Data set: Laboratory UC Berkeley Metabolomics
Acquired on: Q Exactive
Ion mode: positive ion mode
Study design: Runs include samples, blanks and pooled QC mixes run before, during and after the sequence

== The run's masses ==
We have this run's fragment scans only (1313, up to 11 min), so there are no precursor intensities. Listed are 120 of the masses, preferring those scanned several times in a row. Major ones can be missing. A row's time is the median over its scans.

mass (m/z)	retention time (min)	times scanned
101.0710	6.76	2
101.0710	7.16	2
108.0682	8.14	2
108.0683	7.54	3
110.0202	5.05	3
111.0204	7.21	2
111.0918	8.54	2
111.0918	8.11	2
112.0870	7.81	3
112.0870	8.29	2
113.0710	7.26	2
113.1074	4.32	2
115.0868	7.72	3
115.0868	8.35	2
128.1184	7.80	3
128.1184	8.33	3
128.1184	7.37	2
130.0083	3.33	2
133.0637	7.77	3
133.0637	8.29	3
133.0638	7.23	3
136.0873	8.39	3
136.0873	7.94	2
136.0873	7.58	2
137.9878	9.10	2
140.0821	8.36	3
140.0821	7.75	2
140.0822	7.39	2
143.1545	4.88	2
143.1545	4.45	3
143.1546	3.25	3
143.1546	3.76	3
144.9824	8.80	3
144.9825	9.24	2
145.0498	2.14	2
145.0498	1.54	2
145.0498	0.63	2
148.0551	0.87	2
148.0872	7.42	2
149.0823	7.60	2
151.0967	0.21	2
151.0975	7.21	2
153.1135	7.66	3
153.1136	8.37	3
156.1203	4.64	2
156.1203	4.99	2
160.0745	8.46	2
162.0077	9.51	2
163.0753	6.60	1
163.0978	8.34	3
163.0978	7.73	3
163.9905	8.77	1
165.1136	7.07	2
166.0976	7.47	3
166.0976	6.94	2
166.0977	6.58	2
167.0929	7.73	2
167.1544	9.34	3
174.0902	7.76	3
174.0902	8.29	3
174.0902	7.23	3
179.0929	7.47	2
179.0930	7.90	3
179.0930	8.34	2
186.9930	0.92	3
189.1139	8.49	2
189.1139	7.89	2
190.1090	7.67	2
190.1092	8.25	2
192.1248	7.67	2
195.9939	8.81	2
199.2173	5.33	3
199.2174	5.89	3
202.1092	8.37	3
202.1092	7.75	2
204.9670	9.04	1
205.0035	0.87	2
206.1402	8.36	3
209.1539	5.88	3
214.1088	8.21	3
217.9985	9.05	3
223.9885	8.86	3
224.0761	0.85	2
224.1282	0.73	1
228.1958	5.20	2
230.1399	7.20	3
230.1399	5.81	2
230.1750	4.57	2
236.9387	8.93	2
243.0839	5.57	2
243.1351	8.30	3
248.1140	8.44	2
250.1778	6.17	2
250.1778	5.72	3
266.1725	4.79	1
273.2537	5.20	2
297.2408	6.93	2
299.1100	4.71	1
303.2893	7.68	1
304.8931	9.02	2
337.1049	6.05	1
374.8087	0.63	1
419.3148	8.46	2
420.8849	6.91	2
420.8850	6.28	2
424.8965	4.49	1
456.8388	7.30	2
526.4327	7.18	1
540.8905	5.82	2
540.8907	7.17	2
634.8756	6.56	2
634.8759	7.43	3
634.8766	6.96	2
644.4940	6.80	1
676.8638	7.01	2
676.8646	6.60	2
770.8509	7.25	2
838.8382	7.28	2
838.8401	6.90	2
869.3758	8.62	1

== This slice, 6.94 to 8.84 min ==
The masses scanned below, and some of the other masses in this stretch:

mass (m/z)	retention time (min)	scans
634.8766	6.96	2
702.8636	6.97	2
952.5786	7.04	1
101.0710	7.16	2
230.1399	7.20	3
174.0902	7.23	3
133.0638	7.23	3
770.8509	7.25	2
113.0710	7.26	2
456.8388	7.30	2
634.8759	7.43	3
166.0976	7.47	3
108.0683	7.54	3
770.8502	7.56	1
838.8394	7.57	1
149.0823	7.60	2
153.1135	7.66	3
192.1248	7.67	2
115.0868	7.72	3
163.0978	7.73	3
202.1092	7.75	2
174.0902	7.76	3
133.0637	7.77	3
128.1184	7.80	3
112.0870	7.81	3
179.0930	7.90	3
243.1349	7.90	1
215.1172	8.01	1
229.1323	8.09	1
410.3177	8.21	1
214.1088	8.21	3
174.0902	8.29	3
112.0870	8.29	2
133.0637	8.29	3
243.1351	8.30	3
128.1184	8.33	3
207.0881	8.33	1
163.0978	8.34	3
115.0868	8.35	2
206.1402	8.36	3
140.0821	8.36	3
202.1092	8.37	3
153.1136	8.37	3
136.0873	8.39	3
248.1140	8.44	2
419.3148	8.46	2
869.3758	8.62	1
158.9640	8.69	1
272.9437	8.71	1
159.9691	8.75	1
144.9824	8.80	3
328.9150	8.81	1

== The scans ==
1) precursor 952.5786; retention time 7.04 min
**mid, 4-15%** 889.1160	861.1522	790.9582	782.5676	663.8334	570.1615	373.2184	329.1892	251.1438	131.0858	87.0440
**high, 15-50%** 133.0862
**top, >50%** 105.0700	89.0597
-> Small ions: 133.0862 C6H13O3+, 131.0858 C10H11+, 105.0700 C8H9+, 89.0597 C4H9O2+, 87.0440 C4H7O2+. Formula: undetermined. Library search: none.

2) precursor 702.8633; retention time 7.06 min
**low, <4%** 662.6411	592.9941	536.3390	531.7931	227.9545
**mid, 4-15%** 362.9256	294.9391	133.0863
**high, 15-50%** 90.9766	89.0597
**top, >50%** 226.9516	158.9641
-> Small ions: 133.0863 C6H13O3+, 89.0597 C4H9O2+. Formula: undetermined. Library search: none.

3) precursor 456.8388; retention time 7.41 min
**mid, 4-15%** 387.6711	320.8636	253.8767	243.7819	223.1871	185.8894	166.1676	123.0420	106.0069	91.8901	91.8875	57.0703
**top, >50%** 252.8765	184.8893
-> Likely inorganic or metal-containing ion. Estimated probability 0.80.

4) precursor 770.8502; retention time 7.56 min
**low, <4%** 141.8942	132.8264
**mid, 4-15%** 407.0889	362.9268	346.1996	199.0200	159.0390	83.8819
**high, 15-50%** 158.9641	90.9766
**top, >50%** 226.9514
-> Likely salt cluster ion. A better scan would help confirm this. Estimated probability 0.83.

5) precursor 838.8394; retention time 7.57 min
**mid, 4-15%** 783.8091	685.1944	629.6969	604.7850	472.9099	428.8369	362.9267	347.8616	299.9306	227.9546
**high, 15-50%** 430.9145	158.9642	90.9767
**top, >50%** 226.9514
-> Likely salt cluster ion. A better scan would help confirm this. Estimated probability 0.77.

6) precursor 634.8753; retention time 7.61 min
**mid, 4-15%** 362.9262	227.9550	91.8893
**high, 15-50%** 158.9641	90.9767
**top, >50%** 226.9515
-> Likely salt cluster ion. Estimated probability 0.80.

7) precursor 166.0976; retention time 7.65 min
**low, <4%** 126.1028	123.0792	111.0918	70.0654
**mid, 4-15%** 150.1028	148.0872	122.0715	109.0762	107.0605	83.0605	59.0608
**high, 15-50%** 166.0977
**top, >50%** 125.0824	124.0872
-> Composition C8H12N3O+; not identified further. A better scan would help confirm this.

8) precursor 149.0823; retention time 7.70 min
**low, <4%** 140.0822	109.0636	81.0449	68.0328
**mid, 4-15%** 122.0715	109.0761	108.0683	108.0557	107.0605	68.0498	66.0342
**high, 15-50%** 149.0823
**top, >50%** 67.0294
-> C7H9N4+; most likely C7H8N4 as [M+H]+. No structure assigned. Estimated probability 0.79.
Ranked candidates for C7H8N4 [M+H]+: (2,6-dimethylpyrimidin-4-yl)cyanamide, Cc1cc(NC#N)nc(C)n1, p=0.22; (4,6-Dimethylpyrimidin-2-yl)cyanamide, Cc1cc(C)nc(NC#N)n1, p=0.14; 5,7-dimethyl-[1,2,4]triazolo[1,5-a]pyrimidine, Cc1cc(C)n2ncnc2n1, p=0.10; something else, p=0.54
Peaks: 66.0342 C4H4N+ (C3H5N3 lost); 67.0294 C3H3N2+ (C4H6N2 lost); 68.0498 C4H6N+ (C3H3N3 lost); 107.0605 C6H7N2+ (CH2N2 lost); 108.0557 C5H6N3+ (C2H3N lost); 108.0683 C6H8N2+•; 109.0761 C6H9N2+ (CN2 lost); 122.0715 C6H8N3+ (HCN lost); 149.0823 C7H9N4+ (precursor)

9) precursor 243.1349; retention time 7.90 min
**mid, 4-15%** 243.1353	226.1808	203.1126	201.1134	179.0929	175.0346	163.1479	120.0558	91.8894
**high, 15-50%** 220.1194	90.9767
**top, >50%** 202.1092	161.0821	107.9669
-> Tentative composition C12H15N6+. This ion alone may not settle the call. Some main peaks are unassigned, so the spectrum may be mixed.

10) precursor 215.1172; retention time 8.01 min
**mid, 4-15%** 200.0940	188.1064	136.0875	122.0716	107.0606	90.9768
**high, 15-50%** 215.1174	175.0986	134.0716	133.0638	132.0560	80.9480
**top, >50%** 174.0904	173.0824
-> Mass differences fit HCN to 188.1064. Small ions: 173.0824 C9H9N4+, 107.0606 C6H7N2+. Formula: undetermined. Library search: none.

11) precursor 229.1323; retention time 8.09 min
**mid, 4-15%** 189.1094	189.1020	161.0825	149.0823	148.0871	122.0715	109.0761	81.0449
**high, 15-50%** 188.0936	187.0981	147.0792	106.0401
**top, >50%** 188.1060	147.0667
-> Small ions: 109.0761 C6H9N2+, 81.0449 C4H5N2+. Formula: undetermined. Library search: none.

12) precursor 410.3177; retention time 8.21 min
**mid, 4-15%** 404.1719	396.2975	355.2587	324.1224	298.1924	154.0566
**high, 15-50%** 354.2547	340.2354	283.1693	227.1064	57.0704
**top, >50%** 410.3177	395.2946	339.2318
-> Mass differences fit C4H8 to 354.2547. Small ions: 57.0704 C4H9+. Candidate ion formulas, none certain: C26H40N3O+ 0.22. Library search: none.

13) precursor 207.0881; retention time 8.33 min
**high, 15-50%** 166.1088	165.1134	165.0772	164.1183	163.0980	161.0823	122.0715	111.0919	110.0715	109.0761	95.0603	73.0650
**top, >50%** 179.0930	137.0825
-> Tentative composition C9H11N4O2+. Estimated probability 0.59.
Peaks: 95.0603 C5H7N2+; 109.0761 C6H9N2+ (C3H2N2O2 lost); 110.0715 C5H8N3+ (C4H3NO2 lost); 111.0919 C6H11N2+ (C3N2O2 lost); 122.0715 C6H8N3+ (C3H3NO2 lost); 137.0825 C6H9N4+ (C3H2O2 lost); 161.0823 C8H9N4+ (CH2O2 lost); 163.0980 C8H11N4+ (CO2 lost); 165.0772 C7H9N4O+ (C2H2O lost); 179.0930 C8H11N4O+ (CO lost)

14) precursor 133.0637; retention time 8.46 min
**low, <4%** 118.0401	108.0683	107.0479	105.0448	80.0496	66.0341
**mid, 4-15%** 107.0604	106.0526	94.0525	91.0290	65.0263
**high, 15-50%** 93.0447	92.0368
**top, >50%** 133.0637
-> Mass differences fit HCN to 106.0526. Small ions: 118.0401 C6H4N3+, 105.0448 C6H5N2+, 93.0447 C5H5N2+, 91.0290 C5H3N2+, 66.0341 C4H4N+. Formula: undetermined. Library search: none.

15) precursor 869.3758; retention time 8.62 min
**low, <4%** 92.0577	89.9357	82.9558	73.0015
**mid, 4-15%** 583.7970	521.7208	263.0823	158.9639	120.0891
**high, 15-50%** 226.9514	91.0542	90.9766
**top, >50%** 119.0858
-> Small ions: 119.0858 C9H11+, 91.0542 C7H7+. Formula: undetermined. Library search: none.

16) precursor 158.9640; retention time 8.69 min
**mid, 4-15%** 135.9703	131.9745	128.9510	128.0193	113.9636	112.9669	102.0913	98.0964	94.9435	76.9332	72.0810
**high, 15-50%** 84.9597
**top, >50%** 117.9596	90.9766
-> Likely salt cluster ion. Estimated probability 0.80.

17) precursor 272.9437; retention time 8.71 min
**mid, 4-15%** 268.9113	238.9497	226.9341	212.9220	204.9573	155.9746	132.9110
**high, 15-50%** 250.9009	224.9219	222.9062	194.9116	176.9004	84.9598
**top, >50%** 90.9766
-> Likely inorganic or metal-containing ion. Estimated probability 0.80.

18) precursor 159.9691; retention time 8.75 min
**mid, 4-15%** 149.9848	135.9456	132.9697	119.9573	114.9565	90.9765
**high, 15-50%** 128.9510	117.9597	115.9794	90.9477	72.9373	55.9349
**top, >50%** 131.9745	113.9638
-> Likely inorganic or metal-containing ion. Estimated probability 0.80.

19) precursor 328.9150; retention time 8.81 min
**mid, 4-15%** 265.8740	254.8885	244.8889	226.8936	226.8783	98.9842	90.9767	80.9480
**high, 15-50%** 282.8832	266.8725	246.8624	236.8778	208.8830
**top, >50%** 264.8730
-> Likely inorganic or metal-containing ion. Estimated probability 0.80.

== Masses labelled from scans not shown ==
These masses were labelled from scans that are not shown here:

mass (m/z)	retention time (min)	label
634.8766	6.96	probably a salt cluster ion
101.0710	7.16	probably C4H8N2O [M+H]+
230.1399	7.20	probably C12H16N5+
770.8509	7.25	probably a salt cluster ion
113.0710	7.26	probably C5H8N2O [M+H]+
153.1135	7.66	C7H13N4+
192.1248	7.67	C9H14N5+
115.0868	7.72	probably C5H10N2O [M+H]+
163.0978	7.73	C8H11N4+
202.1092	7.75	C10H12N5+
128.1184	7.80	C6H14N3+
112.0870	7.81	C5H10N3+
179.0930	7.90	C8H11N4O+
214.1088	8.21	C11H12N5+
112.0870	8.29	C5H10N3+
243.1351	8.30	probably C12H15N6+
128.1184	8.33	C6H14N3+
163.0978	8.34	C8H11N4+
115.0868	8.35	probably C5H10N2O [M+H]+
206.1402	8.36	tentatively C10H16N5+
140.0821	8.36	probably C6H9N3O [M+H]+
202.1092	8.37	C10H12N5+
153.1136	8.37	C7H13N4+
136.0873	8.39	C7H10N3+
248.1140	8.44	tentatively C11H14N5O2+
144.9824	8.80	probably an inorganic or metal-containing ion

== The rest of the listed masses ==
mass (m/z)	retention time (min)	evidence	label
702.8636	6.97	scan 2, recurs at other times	not assigned (perhaps background, or a peak's tail)
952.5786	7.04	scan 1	not assigned
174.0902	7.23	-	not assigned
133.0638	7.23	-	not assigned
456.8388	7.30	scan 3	probably an inorganic or metal-containing ion
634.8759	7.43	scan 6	probably a salt cluster ion
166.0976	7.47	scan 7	probably C8H12N3O+
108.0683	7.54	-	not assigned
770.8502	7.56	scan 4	probably a salt cluster ion
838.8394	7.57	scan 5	probably a salt cluster ion
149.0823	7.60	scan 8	probably C7H8N4 [M+H]+
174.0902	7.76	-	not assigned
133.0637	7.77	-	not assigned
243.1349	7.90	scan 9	tentatively C12H15N6+ (the spectrum may be mixed)
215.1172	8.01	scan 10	not assigned
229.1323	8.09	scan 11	not assigned
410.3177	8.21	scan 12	not assigned
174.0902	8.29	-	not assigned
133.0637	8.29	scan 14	not assigned
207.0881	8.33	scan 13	tentatively C9H11N4O2+
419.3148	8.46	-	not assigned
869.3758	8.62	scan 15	not assigned
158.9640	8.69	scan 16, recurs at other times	probably a salt cluster ion (perhaps background, or a peak's tail)
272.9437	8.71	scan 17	probably an inorganic or metal-containing ion
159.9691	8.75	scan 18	probably an inorganic or metal-containing ion
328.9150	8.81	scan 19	probably an inorganic or metal-containing ion